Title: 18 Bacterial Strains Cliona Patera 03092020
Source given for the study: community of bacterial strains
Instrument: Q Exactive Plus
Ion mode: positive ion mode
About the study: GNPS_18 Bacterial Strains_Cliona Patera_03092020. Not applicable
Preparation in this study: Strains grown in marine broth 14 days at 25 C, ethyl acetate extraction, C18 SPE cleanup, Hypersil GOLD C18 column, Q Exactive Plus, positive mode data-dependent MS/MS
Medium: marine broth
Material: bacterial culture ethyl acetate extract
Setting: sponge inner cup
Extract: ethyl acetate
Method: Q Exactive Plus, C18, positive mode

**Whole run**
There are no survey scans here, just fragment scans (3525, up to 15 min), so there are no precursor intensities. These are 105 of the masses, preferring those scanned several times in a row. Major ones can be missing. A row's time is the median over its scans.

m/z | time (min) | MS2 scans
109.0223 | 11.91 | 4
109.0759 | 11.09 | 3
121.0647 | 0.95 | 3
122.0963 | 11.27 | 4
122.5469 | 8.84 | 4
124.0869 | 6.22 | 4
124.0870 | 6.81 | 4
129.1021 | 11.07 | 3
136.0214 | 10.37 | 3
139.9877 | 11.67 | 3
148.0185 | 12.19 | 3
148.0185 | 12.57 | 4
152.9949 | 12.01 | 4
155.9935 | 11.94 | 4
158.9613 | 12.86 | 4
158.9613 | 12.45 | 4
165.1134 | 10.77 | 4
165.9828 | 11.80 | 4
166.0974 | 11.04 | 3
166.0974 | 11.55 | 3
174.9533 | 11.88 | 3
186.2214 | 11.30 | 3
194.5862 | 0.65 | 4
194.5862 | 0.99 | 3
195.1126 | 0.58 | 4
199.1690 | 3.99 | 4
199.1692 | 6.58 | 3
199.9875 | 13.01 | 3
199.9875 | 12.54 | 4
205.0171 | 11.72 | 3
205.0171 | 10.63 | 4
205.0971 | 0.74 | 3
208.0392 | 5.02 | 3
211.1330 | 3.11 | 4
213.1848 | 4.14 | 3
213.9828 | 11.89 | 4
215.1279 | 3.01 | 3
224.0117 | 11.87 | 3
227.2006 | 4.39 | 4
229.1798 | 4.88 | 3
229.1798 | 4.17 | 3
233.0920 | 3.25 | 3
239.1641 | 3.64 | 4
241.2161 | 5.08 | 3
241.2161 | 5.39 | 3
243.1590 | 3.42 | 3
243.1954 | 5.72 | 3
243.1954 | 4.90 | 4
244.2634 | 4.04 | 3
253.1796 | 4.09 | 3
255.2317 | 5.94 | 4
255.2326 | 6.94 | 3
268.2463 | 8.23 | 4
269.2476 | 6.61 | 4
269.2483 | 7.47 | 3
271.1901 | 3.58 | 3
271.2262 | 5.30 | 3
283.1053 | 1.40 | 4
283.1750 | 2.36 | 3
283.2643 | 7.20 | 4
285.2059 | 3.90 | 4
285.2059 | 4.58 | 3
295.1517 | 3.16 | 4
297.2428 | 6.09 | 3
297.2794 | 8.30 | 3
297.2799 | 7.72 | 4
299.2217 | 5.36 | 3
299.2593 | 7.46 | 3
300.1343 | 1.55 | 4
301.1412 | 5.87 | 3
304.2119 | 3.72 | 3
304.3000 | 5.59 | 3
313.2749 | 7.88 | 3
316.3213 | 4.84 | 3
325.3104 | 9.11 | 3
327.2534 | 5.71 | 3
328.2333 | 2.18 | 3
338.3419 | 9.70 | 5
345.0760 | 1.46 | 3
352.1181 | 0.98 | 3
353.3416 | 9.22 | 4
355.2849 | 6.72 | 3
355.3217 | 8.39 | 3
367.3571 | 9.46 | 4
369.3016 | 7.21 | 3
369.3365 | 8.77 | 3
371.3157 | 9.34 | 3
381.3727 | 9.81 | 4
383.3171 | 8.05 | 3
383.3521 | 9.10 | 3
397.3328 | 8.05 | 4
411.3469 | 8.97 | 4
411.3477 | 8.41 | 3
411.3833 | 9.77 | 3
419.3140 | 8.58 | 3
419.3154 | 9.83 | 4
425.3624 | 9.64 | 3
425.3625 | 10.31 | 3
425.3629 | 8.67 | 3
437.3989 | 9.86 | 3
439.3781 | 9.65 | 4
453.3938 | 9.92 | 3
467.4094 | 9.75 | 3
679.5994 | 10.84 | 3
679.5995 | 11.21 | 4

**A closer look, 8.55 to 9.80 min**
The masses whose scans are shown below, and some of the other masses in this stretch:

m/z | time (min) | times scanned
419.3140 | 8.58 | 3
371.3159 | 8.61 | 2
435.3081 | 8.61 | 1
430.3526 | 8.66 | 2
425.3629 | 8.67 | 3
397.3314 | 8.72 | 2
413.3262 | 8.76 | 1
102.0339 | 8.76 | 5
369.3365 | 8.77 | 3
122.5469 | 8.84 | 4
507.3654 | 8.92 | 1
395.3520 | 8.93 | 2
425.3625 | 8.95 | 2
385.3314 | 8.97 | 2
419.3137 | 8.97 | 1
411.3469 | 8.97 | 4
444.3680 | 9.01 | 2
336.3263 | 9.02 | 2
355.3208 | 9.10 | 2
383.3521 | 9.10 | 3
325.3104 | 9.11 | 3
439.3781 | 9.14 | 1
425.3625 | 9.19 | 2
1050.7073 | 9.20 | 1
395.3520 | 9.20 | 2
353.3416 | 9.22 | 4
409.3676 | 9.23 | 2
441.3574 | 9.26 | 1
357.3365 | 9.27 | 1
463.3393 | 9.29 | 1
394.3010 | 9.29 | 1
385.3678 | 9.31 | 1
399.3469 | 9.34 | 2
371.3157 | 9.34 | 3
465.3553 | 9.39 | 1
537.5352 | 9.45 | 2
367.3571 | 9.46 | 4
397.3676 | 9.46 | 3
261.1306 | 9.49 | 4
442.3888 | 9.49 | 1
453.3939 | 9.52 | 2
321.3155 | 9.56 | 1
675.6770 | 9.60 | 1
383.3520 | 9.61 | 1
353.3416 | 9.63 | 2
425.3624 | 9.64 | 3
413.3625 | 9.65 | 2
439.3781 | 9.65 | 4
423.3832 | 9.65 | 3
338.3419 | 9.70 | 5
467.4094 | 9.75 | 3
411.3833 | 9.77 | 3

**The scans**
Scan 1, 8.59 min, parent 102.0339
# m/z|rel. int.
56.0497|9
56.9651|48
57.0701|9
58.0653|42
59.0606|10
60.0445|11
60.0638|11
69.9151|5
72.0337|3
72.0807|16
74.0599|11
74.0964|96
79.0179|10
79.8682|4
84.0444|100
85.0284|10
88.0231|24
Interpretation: Formula: undetermined. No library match.

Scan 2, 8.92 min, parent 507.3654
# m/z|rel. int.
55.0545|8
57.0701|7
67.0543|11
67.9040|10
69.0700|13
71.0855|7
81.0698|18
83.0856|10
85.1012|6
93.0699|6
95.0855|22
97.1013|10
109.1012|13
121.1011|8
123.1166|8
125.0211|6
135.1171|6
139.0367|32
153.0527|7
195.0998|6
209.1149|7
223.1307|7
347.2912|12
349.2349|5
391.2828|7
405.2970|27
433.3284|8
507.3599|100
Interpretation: By mass alone: 135.1171 C10H15+, 123.1166 C9H15+, 109.1012 C8H13+, 97.1013 C7H13+, 95.0855 C7H11+, 93.0699 C7H9+, 85.1012 C6H13+, 83.0856 C6H11+, 81.0698 C6H9+, 71.0855 C5H11+, 69.0700 C5H9+, 67.0543 C5H7+, 57.0701 C4H9+, 55.0545 C4H7+. Tentative formulas, best first: C28H52NaO6+, score 0.16. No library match.

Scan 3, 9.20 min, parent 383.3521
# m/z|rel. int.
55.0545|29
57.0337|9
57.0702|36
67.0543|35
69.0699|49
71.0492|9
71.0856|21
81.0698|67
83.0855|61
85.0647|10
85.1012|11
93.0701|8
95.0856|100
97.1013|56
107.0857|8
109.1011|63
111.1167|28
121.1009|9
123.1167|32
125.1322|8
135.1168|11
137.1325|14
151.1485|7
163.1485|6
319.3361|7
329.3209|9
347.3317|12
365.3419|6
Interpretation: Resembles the [M+H]+ spectrum of FA 22:1 (m/z 339.3258); the precursor differs by +C2H4O. So [M+H]+ of C24H46O3.
Annotated peaks: m/z 55.0545 C4H7+; m/z 57.0337 C3H5O+; m/z 57.0702 C4H9+; m/z 67.0543 C5H7+; m/z 69.0699 C5H9+; m/z 71.0492 C4H7O+; m/z 71.0856 C5H11+; m/z 81.0698 C6H9+; m/z 83.0855 C6H11+; m/z 85.0647 C5H9O+; m/z 85.1012 C6H13+; m/z 93.0701 C7H9+; m/z 95.0856 C7H11+; m/z 97.1013 C7H13+; m/z 107.0857 C8H11+; m/z 109.1011 C8H13+; m/z 111.1167 C8H15+; m/z 123.1167 C9H15+; m/z 125.1322 C9H17+; m/z 135.1168 C10H15+; m/z 137.1325 C10H17+; m/z 151.1485 C11H19+; m/z 163.1485 C12H19+; m/z 347.3317 C24H43O+ loss of 2 H2O; m/z 365.3419 C24H45O2+ loss of H2O

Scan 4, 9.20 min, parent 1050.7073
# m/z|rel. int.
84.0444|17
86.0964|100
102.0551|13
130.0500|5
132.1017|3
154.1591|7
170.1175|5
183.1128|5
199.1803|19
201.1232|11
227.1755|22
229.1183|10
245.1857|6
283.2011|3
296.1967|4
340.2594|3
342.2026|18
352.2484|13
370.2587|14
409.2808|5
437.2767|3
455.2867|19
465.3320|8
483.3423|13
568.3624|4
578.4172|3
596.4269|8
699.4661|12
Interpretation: Ion C54H96N7O13+, likely [M+H]+ of C54H95N7O13; structure open. Estimated probability 0.97. Likely class: Peptidomimetics.
Annotated peaks: m/z 84.0444 C4H6NO+; m/z 86.0964 C5H12N+; m/z 102.0551 C4H8NO2+; m/z 130.0500 C5H8NO3+; m/z 154.1591 C10H20N+; m/z 170.1175 C9H16NO2+; m/z 183.1128 C9H15N2O2+; m/z 199.1803 C11H23N2O+; m/z 201.1232 C9H17N2O3+; m/z 227.1755 C12H23N2O2+; m/z 229.1183 C10H17N2O4+; m/z 245.1857 C12H25N2O3+; m/z 296.1967 C15H26N3O3+
Possible structures for C54H95N7O13 [M+H]+ (probability): CC(C)CCCCCCCCCC1CC(=O)NC(CCC(=O)O)C(=O)NC(CC(C)C)C(=O)NC(CC(C)C)C(=O)NC(CC(C)C)C(=O)NC(CC(=O)O)C(=O)NC(CC(C)C)C(=O)NC(CC(C)C)C(=O)O1 (in silico): 0.19; [Ile4,7]Surfactin, CCCCCCCCCCCCC1CC(=O)NC(CCC(=O)O)C(=O)NC(CC(C)C)C(=O)NC(CC(C)C)C(=O)NC(C(C)CC)C(=O)NC(CC(=O)O)C(=O)NC(CC(C)C)C(=O)NC(C(C)CC)C(=O)O1: 0.03; something else: 0.78

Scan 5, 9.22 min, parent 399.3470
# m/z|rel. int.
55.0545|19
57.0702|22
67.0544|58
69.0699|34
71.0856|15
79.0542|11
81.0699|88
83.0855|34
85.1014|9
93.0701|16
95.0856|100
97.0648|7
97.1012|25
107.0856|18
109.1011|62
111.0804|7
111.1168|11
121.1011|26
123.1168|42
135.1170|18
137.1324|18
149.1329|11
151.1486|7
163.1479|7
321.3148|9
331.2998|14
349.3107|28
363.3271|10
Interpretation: Ion C24H47O4+, likely [M+H]+ of C24H46O4; structure open. Estimated probability 0.85.
Annotated peaks: m/z 55.0545 C4H7+; m/z 57.0702 C4H9+; m/z 67.0544 C5H7+; m/z 69.0699 C5H9+; m/z 71.0856 C5H11+; m/z 79.0542 C6H7+; m/z 81.0699 C6H9+; m/z 83.0855 C6H11+; m/z 85.1014 C6H13+; m/z 93.0701 C7H9+; m/z 95.0856 C7H11+; m/z 97.0648 C6H9O+; m/z 97.1012 C7H13+; m/z 107.0856 C8H11+; m/z 109.1011 C8H13+; m/z 111.0804 C7H11O+; m/z 111.1168 C8H15+; m/z 123.1168 C9H15+; m/z 135.1170 C10H15+; m/z 137.1324 C10H17+; m/z 149.1329 C11H17+; m/z 151.1486 C11H19+; m/z 163.1479 C12H19+; m/z 321.3148 C22H41O+ loss of C2H6O3; m/z 331.2998 C23H39O+; m/z 349.3107 C23H41O2+; m/z 363.3271 C24H43O2+ loss of 2 H2O
Possible structures for C24H46O4 [M+H]+ (probability): Dilauroyl peroxide, CCCCCCCCCCCC(=O)OOC(=O)CCCCCCCCCCC: 0.07; CCCCCCCCCCCCCCCCC(C)(O)CC1(C)OC(=O)CC1O: 0.04; something else: 0.89

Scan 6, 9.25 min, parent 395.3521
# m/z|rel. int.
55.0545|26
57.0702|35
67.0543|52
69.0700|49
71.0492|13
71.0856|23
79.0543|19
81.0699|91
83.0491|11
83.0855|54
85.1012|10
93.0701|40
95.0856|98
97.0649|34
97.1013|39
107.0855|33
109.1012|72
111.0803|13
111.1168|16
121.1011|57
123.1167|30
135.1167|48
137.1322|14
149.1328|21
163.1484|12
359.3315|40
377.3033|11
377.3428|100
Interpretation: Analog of FA 22:1; mass difference +56.0262, +C3H4O. Formula C25H46O3, [M+H]+. The formula is firmer than the structure.
Annotated peaks: m/z 55.0545 C4H7+; m/z 57.0702 C4H9+; m/z 67.0543 C5H7+; m/z 69.0700 C5H9+; m/z 71.0492 C4H7O+; m/z 71.0856 C5H11+; m/z 79.0543 C6H7+; m/z 81.0699 C6H9+; m/z 83.0491 C5H7O+; m/z 83.0855 C6H11+; m/z 85.1012 C6H13+; m/z 93.0701 C7H9+; m/z 95.0856 C7H11+; m/z 97.0649 C6H9O+; m/z 97.1013 C7H13+; m/z 107.0855 C8H11+; m/z 109.1012 C8H13+; m/z 111.0803 C7H11O+; m/z 111.1168 C8H15+; m/z 123.1167 C9H15+; m/z 135.1167 C10H15+; m/z 137.1322 C10H17+; m/z 149.1328 C11H17+; m/z 163.1484 C12H19+; m/z 359.3315 C25H43O+ loss of 2 H2O; m/z 377.3428 C25H45O2+ loss of H2O

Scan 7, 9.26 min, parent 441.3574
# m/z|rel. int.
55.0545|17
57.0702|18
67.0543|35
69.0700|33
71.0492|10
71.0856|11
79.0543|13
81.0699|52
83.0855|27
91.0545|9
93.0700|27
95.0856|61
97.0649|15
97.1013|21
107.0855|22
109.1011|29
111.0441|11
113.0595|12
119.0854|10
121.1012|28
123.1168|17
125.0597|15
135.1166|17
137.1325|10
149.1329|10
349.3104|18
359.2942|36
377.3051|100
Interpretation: Ion C26H49O5+, likely [M+H]+ of C26H48O5; structure open. Estimated probability 0.94.
Annotated peaks: m/z 55.0545 C4H7+; m/z 57.0702 C4H9+; m/z 67.0543 C5H7+; m/z 69.0700 C5H9+; m/z 71.0492 C4H7O+; m/z 71.0856 C5H11+; m/z 79.0543 C6H7+; m/z 81.0699 C6H9+; m/z 83.0855 C6H11+; m/z 91.0545 C7H7+; m/z 93.0700 C7H9+; m/z 95.0856 C7H11+; m/z 97.0649 C6H9O+; m/z 97.1013 C7H13+; m/z 107.0855 C8H11+; m/z 109.1011 C8H13+; m/z 111.0441 C6H7O2+; m/z 113.0595 C6H9O2+; m/z 119.0854 C9H11+; m/z 123.1168 C9H15+; m/z 125.0597 C7H9O2+; m/z 135.1166 C10H15+; m/z 137.1325 C10H17+; m/z 149.1329 C11H17+; m/z 349.3104 C23H41O2+ loss of C3H8O3; m/z 359.2942 C24H39O2+; m/z 377.3051 C24H41O3+

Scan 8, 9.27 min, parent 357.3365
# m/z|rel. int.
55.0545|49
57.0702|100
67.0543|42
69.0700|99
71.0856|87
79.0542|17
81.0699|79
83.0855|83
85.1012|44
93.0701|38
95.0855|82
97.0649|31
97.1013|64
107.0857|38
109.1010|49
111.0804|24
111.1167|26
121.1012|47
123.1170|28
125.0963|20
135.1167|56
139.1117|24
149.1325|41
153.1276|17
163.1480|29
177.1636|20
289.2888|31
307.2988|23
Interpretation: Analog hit: Methyl 12-hydroxyoctadecanoate | CCCCCCC(O)CCCCCCCCCCC(=O)OC | [M+H]+ | delta +42.0470 | +C3H6. So [M+H]+ of C22H44O3. Probably C3H6 more (longer chain); the site is not known.
Annotated peaks: m/z 55.0545 C4H7+; m/z 57.0702 C4H9+; m/z 67.0543 C5H7+; m/z 69.0700 C5H9+; m/z 71.0856 C5H11+; m/z 79.0542 C6H7+; m/z 81.0699 C6H9+; m/z 83.0855 C6H11+; m/z 85.1012 C6H13+; m/z 93.0701 C7H9+; m/z 95.0855 C7H11+; m/z 97.0649 C6H9O+; m/z 97.1013 C7H13+; m/z 107.0857 C8H11+; m/z 109.1010 C8H13+; m/z 111.0804 C7H11O+; m/z 111.1167 C8H15+; m/z 123.1170 C9H15+; m/z 125.0963 C8H13O+; m/z 135.1167 C10H15+; m/z 139.1117 C9H15O+; m/z 149.1325 C11H17+; m/z 153.1276 C10H17O+; m/z 163.1480 C12H19+; m/z 177.1636 C13H21+; m/z 289.2888 C21H37+; m/z 307.2988 C21H39O+

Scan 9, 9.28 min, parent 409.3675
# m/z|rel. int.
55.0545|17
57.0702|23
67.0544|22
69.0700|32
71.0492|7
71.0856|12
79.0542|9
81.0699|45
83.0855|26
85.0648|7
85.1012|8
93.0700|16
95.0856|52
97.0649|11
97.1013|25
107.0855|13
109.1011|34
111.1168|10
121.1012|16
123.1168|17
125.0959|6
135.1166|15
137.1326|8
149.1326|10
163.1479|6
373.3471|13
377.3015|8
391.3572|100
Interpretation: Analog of FA 22:1; mass difference +70.0419, +C4H6O. Ion C26H49O3+, neutral C26H48O3. Treat the relationship as a lead only.
Annotated peaks: m/z 55.0545 C4H7+; m/z 57.0702 C4H9+; m/z 67.0544 C5H7+; m/z 69.0700 C5H9+; m/z 71.0492 C4H7O+; m/z 71.0856 C5H11+; m/z 81.0699 C6H9+; m/z 83.0855 C6H11+; m/z 85.0648 C5H9O+; m/z 85.1012 C6H13+; m/z 93.0700 C7H9+; m/z 95.0856 C7H11+; m/z 97.0649 C6H9O+; m/z 97.1013 C7H13+; m/z 107.0855 C8H11+; m/z 109.1011 C8H13+; m/z 111.1168 C8H15+; m/z 123.1168 C9H15+; m/z 125.0959 C8H13O+; m/z 135.1166 C10H15+; m/z 137.1326 C10H17+; m/z 149.1326 C11H17+; m/z 163.1479 C12H19+; m/z 373.3471 C26H45O+ loss of 2 H2O; m/z 391.3572 C26H47O2+ loss of H2O

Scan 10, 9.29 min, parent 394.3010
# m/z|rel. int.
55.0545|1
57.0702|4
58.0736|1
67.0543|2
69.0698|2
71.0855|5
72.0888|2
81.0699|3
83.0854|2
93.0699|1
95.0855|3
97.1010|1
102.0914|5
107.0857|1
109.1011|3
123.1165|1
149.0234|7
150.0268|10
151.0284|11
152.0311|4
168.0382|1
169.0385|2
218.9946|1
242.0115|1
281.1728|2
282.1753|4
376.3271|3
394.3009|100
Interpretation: By mass alone: 123.1165 C9H15+, 109.1011 C8H13+, 107.0857 C8H11+, 102.0914 C5H12NO+, 97.1010 C7H13+, 95.0855 C7H11+, 93.0699 C7H9+, 83.0854 C6H11+, 81.0699 C6H9+, 71.0855 C5H11+, 69.0698 C5H9+, 67.0543 C5H7+, 57.0702 C4H9+, 55.0545 C4H7+. Formula: undetermined. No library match.

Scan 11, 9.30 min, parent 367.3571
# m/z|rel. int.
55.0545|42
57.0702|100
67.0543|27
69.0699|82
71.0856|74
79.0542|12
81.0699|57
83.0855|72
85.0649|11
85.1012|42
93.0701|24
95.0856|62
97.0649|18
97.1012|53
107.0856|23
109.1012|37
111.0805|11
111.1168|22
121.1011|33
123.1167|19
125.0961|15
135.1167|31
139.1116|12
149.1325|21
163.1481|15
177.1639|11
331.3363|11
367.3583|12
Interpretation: Level 3: related to FA 22:1, with +C2H4 (+28.0313 Da). Formula C24H46O2, [M+H]+. Reads as C2H4 more (chain two carbons longer, or two methyls).
Annotated peaks: m/z 55.0545 C4H7+; m/z 57.0702 C4H9+; m/z 67.0543 C5H7+; m/z 69.0699 C5H9+; m/z 71.0856 C5H11+; m/z 79.0542 C6H7+; m/z 81.0699 C6H9+; m/z 83.0855 C6H11+; m/z 85.0649 C5H9O+; m/z 85.1012 C6H13+; m/z 93.0701 C7H9+; m/z 95.0856 C7H11+; m/z 97.0649 C6H9O+; m/z 97.1012 C7H13+; m/z 107.0856 C8H11+; m/z 109.1012 C8H13+; m/z 111.0805 C7H11O+; m/z 111.1168 C8H15+; m/z 123.1167 C9H15+; m/z 125.0961 C8H13O+; m/z 135.1167 C10H15+; m/z 139.1116 C9H15O+; m/z 149.1325 C11H17+; m/z 163.1481 C12H19+; m/z 177.1639 C13H21+; m/z 331.3363 C24H43+ loss of 2 H2O; m/z 367.3583 precursor

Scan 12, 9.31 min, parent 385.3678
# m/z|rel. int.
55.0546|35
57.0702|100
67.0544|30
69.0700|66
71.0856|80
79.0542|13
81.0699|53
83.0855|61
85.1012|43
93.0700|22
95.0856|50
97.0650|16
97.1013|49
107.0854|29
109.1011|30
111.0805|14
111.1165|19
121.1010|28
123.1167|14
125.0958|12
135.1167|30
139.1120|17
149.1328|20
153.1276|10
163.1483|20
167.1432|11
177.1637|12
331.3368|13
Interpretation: Ion C24H49O3+, likely [M+H]+ of C24H48O3; structure open. Estimated probability 0.99. Likely class: Fatty Acyls.
Annotated peaks: m/z 55.0546 C4H7+; m/z 57.0702 C4H9+; m/z 67.0544 C5H7+; m/z 69.0700 C5H9+; m/z 71.0856 C5H11+; m/z 79.0542 C6H7+; m/z 81.0699 C6H9+; m/z 83.0855 C6H11+; m/z 85.1012 C6H13+; m/z 93.0700 C7H9+; m/z 95.0856 C7H11+; m/z 97.0650 C6H9O+; m/z 97.1013 C7H13+; m/z 107.0854 C8H11+; m/z 109.1011 C8H13+; m/z 111.0805 C7H11O+; m/z 111.1165 C8H15+; m/z 123.1167 C9H15+; m/z 125.0958 C8H13O+; m/z 135.1167 C10H15+; m/z 139.1120 C9H15O+; m/z 149.1328 C11H17+; m/z 153.1276 C10H17O+; m/z 163.1483 C12H19+; m/z 167.1432 C11H19O+; m/z 177.1637 C13H21+; m/z 331.3368 C24H43+ loss of 3 H2O

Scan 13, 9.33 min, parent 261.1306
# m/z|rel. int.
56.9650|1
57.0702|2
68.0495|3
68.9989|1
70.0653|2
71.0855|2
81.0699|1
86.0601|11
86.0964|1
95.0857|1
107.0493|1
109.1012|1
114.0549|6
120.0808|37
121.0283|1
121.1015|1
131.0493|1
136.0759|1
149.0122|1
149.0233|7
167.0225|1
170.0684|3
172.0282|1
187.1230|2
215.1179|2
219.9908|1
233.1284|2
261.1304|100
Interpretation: By mass alone: 120.0808 C8H10N+, 114.0549 C5H8NO2+, 86.0601 C4H8NO+, 68.0495 C4H6N+, 57.0702 C4H9+. Possible markers: 120.0808 (phenylalanine immonium). Formula: undetermined. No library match.

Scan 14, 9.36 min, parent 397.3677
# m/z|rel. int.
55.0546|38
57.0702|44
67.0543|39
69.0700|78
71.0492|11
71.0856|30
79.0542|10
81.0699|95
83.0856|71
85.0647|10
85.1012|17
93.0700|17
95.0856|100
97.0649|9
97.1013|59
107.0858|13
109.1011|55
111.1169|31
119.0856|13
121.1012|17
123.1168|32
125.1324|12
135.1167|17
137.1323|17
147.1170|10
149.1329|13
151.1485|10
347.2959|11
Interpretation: The ion is C25H49O3+. Estimated probability 1.00.
Annotated peaks: m/z 55.0546 C4H7+; m/z 57.0702 C4H9+; m/z 67.0543 C5H7+; m/z 69.0700 C5H9+; m/z 71.0492 C4H7O+; m/z 71.0856 C5H11+; m/z 79.0542 C6H7+; m/z 81.0699 C6H9+; m/z 83.0856 C6H11+; m/z 85.0647 C5H9O+; m/z 85.1012 C6H13+; m/z 93.0700 C7H9+; m/z 95.0856 C7H11+; m/z 97.0649 C6H9O+; m/z 97.1013 C7H13+; m/z 107.0858 C8H11+; m/z 109.1011 C8H13+; m/z 111.1169 C8H15+; m/z 119.0856 C9H11+; m/z 123.1168 C9H15+; m/z 125.1324 C9H17+; m/z 135.1167 C10H15+; m/z 137.1323 C10H17+; m/z 147.1170 C11H15+; m/z 149.1329 C11H17+; m/z 151.1485 C11H19+

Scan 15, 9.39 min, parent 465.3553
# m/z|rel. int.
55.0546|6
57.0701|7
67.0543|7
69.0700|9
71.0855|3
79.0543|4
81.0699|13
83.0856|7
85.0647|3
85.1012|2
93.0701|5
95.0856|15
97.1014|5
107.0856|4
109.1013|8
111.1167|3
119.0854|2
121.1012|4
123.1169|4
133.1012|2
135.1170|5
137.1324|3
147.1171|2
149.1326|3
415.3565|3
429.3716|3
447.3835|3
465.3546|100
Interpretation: The ion is C26H50NaO5+. Another ion of the same compound would help confirm this. Estimated probability 0.95.
Annotated peaks: m/z 55.0546 C4H7+; m/z 57.0701 C4H9+; m/z 67.0543 C5H7+; m/z 69.0700 C5H9+; m/z 71.0855 C5H11+; m/z 79.0543 C6H7+; m/z 81.0699 C6H9+; m/z 83.0856 C6H11+; m/z 85.0647 C5H9O+; m/z 85.1012 C6H13+; m/z 93.0701 C7H9+; m/z 95.0856 C7H11+; m/z 97.1014 C7H13+; m/z 107.0856 C8H11+; m/z 109.1013 C8H13+; m/z 111.1167 C8H15+; m/z 119.0854 C9H11+; m/z 123.1169 C9H15+; m/z 133.1012 C10H13+; m/z 135.1170 C10H15+; m/z 137.1324 C10H17+; m/z 147.1171 C11H15+; m/z 149.1326 C11H17+; m/z 465.3546 precursor

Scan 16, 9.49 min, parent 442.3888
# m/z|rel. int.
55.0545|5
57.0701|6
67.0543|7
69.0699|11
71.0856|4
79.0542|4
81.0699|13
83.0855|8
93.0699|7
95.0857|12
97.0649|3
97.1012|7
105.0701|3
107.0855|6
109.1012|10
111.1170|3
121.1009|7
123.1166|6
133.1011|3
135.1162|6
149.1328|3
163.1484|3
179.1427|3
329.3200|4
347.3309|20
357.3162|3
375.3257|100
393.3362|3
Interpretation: The ion is C26H52NO4+. Estimated probability 0.99.
Annotated peaks: m/z 55.0545 C4H7+; m/z 57.0701 C4H9+; m/z 67.0543 C5H7+; m/z 69.0699 C5H9+; m/z 81.0699 C6H9+; m/z 83.0855 C6H11+; m/z 93.0699 C7H9+; m/z 95.0857 C7H11+; m/z 97.1012 C7H13+; m/z 107.0855 C8H11+; m/z 109.1012 C8H13+; m/z 123.1166 C9H15+; m/z 135.1162 C10H15+; m/z 329.3200 C24H41+; m/z 347.3309 C24H43O+; m/z 375.3257 C25H43O2+

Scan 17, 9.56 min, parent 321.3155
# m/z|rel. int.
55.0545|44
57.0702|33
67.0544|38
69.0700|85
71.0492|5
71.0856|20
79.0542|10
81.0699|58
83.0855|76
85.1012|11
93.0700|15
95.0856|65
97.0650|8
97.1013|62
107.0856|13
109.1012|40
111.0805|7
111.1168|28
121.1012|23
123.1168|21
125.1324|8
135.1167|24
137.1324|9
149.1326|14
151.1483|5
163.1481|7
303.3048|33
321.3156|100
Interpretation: The ion is C22H41O+. Estimated probability 1.00. Likely class: Fatty Acyls.
Annotated peaks: m/z 55.0545 C4H7+; m/z 57.0702 C4H9+; m/z 67.0544 C5H7+; m/z 69.0700 C5H9+; m/z 71.0492 C4H7O+; m/z 71.0856 C5H11+; m/z 79.0542 C6H7+; m/z 81.0699 C6H9+; m/z 83.0855 C6H11+; m/z 85.1012 C6H13+; m/z 93.0700 C7H9+; m/z 95.0856 C7H11+; m/z 97.0650 C6H9O+; m/z 97.1013 C7H13+; m/z 107.0856 C8H11+; m/z 109.1012 C8H13+; m/z 111.0805 C7H11O+; m/z 111.1168 C8H15+; m/z 123.1168 C9H15+; m/z 125.1324 C9H17+; m/z 135.1167 C10H15+; m/z 137.1324 C10H17+; m/z 149.1326 C11H17+; m/z 151.1483 C11H19+; m/z 163.1481 C12H19+; m/z 303.3048 C22H39+ loss of H2O; m/z 321.3156 precursor

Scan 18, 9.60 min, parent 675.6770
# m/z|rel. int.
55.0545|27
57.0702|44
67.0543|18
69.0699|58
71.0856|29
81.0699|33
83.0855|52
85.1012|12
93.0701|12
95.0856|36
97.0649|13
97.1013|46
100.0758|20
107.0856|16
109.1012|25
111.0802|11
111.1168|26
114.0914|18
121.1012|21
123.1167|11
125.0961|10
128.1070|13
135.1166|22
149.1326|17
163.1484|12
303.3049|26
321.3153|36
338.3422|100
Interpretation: The ion is C44H87N2O2+. Estimated probability 0.99. Likely class: Fatty Acyls.
Annotated peaks: m/z 55.0545 C4H7+; m/z 57.0702 C4H9+; m/z 67.0543 C5H7+; m/z 69.0699 C5H9+; m/z 71.0856 C5H11+; m/z 81.0699 C6H9+; m/z 83.0855 C6H11+; m/z 85.1012 C6H13+; m/z 93.0701 C7H9+; m/z 95.0856 C7H11+; m/z 97.0649 C6H9O+; m/z 97.1013 C7H13+; m/z 100.0758 C5H10NO+; m/z 107.0856 C8H11+; m/z 109.1012 C8H13+; m/z 111.0802 C7H11O+; m/z 111.1168 C8H15+; m/z 114.0914 C6H12NO+; m/z 123.1167 C9H15+; m/z 125.0961 C8H13O+; m/z 128.1070 C7H14NO+; m/z 135.1166 C10H15+; m/z 149.1326 C11H17+; m/z 163.1484 C12H19+; m/z 303.3049 C22H39+; m/z 321.3153 C22H41O+; m/z 338.3422 C22H44NO+

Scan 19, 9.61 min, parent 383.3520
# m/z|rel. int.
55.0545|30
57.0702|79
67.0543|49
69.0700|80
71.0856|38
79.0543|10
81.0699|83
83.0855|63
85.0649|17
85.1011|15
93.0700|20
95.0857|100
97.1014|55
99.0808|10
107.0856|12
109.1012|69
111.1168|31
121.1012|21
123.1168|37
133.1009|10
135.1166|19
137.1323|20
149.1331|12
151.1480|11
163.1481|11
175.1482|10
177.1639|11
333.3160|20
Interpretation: The ion is C24H47O3+. Estimated probability 1.00.
Annotated peaks: m/z 55.0545 C4H7+; m/z 57.0702 C4H9+; m/z 67.0543 C5H7+; m/z 69.0700 C5H9+; m/z 71.0856 C5H11+; m/z 79.0543 C6H7+; m/z 81.0699 C6H9+; m/z 83.0855 C6H11+; m/z 85.0649 C5H9O+; m/z 85.1011 C6H13+; m/z 93.0700 C7H9+; m/z 95.0857 C7H11+; m/z 97.1014 C7H13+; m/z 99.0808 C6H11O+; m/z 107.0856 C8H11+; m/z 109.1012 C8H13+; m/z 111.1168 C8H15+; m/z 123.1168 C9H15+; m/z 133.1009 C10H13+; m/z 135.1166 C10H15+; m/z 137.1323 C10H17+; m/z 149.1331 C11H17+; m/z 151.1480 C11H19+; m/z 163.1481 C12H19+; m/z 175.1482 C13H19+; m/z 177.1639 C13H21+; m/z 333.3160 C23H41O+

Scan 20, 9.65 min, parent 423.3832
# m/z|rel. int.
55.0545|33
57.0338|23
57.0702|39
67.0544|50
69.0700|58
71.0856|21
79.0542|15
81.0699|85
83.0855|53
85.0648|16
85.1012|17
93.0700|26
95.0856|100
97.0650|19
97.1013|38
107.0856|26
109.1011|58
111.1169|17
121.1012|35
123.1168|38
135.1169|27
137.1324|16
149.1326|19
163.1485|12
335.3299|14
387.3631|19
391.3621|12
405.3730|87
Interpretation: The ion is C27H51O3+. Estimated probability 0.98. Likely class: Fatty Acyls.
Annotated peaks: m/z 55.0545 C4H7+; m/z 57.0338 C3H5O+; m/z 57.0702 C4H9+; m/z 67.0544 C5H7+; m/z 69.0700 C5H9+; m/z 71.0856 C5H11+; m/z 79.0542 C6H7+; m/z 81.0699 C6H9+; m/z 83.0855 C6H11+; m/z 85.0648 C5H9O+; m/z 85.1012 C6H13+; m/z 93.0700 C7H9+; m/z 95.0856 C7H11+; m/z 97.0650 C6H9O+; m/z 97.1013 C7H13+; m/z 107.0856 C8H11+; m/z 109.1011 C8H13+; m/z 111.1169 C8H15+; m/z 123.1168 C9H15+; m/z 135.1169 C10H15+; m/z 137.1324 C10H17+; m/z 149.1326 C11H17+; m/z 163.1485 C12H19+; m/z 335.3299 C23H43O+ loss of C4H8O2; m/z 387.3631 C27H47O+ loss of 2 H2O; m/z 405.3730 C27H49O2+ loss of H2O

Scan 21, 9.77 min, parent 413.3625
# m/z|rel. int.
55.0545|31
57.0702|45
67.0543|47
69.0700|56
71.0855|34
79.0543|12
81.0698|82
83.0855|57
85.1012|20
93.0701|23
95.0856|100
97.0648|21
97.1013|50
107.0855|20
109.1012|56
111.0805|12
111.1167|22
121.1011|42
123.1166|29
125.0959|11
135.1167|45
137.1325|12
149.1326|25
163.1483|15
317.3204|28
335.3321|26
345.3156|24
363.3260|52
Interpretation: Ion C25H49O4+, likely [M+H]+ of C25H48O4; structure open. Estimated probability 0.96. Likely class: Fatty Acyls.
Annotated peaks: m/z 55.0545 C4H7+; m/z 57.0702 C4H9+; m/z 67.0543 C5H7+; m/z 69.0700 C5H9+; m/z 71.0855 C5H11+; m/z 79.0543 C6H7+; m/z 81.0698 C6H9+; m/z 83.0855 C6H11+; m/z 85.1012 C6H13+; m/z 93.0701 C7H9+; m/z 95.0856 C7H11+; m/z 97.0648 C6H9O+; m/z 97.1013 C7H13+; m/z 107.0855 C8H11+; m/z 109.1012 C8H13+; m/z 111.0805 C7H11O+; m/z 111.1167 C8H15+; m/z 123.1166 C9H15+; m/z 125.0959 C8H13O+; m/z 135.1167 C10H15+; m/z 137.1325 C10H17+; m/z 149.1326 C11H17+; m/z 163.1483 C12H19+; m/z 317.3204 C23H41+; m/z 335.3321 C23H43O+ loss of C2H6O3; m/z 345.3156 C24H41O+; m/z 363.3260 C24H43O2+
Possible structures for C25H48O4 [M+H]+ (probability): Pentacosanedioic acid, O=C(O)CCCCCCCCCCCCCCCCCCCCCCCC(=O)O: 0.44; 2,2,4-tri(propan-2-yl)hexadecanedioic acid, CC(C)C(CCCCCCCCCCCC(=O)O)CC(C(=O)O)(C(C)C)C(C)C: 0.03; something else: 0.53

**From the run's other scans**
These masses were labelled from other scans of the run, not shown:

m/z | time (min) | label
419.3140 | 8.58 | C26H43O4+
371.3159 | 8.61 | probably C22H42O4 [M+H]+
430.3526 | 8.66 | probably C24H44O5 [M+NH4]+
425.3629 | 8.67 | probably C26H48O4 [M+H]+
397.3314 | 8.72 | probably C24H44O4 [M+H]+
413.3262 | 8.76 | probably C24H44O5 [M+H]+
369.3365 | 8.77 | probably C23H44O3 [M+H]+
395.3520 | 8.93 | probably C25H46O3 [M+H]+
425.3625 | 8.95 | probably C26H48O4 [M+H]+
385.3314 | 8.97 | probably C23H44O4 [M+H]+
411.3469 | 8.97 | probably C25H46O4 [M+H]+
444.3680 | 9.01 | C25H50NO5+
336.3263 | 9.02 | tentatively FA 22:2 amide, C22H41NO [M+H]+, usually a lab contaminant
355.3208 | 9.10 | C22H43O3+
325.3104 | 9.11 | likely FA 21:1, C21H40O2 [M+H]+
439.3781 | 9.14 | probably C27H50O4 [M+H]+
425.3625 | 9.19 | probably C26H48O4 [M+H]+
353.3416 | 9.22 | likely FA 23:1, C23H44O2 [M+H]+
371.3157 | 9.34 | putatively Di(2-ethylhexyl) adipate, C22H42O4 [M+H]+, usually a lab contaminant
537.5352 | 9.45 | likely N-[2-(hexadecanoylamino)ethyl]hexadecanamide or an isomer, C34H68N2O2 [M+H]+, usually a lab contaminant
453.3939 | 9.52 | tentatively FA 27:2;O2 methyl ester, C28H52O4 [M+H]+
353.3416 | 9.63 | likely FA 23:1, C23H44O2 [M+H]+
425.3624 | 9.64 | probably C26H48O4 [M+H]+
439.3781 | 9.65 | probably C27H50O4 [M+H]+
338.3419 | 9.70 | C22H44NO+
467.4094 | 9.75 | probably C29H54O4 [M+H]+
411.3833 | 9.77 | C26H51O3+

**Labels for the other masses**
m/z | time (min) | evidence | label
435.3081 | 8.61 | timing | probably [M+Na]+ of the molecule that gives 430.3526 (C24H44O5)
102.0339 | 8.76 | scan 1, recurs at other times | not assigned (perhaps background, or a peak's tail)
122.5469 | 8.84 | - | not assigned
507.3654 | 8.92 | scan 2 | not assigned
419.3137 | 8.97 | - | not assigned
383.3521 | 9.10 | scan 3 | probably C24H46O3 [M+H]+
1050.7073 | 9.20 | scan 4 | probably C54H95N7O13 [M+H]+
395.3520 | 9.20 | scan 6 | probably C25H46O3 [M+H]+
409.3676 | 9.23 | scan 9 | C26H49O3+
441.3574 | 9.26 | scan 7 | probably C26H48O5 [M+H]+
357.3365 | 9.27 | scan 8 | probably C22H44O3 [M+H]+
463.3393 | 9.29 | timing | probably [M+Na]+ of the molecule that gives 441.3574 (C26H48O5)
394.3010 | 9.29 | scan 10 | not assigned
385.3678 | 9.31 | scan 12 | probably C24H48O3 [M+H]+
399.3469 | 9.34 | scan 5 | probably C24H46O4 [M+H]+
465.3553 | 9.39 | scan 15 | probably C26H50NaO5+
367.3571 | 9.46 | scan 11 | probably C24H46O2 [M+H]+
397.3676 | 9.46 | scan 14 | C25H49O3+
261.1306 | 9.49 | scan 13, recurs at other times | not assigned (perhaps background, or a peak's tail)
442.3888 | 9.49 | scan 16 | C26H52NO4+
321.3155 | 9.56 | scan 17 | C22H41O+
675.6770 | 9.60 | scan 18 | C44H87N2O2+
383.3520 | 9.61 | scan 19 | C24H47O3+
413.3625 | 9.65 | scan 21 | probably C25H48O4 [M+H]+
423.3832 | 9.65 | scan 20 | C27H51O3+

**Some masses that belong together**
- At 8.66 min, 2 masses probably come from one molecule, C24H44O5: 430.3526 [M+NH4]+ and 435.3081 [M+Na]+.
- At 9.26 min, 2 masses probably come from one molecule, C26H48O5: 441.3574 [M+H]+ and 463.3393 [M+Na]+.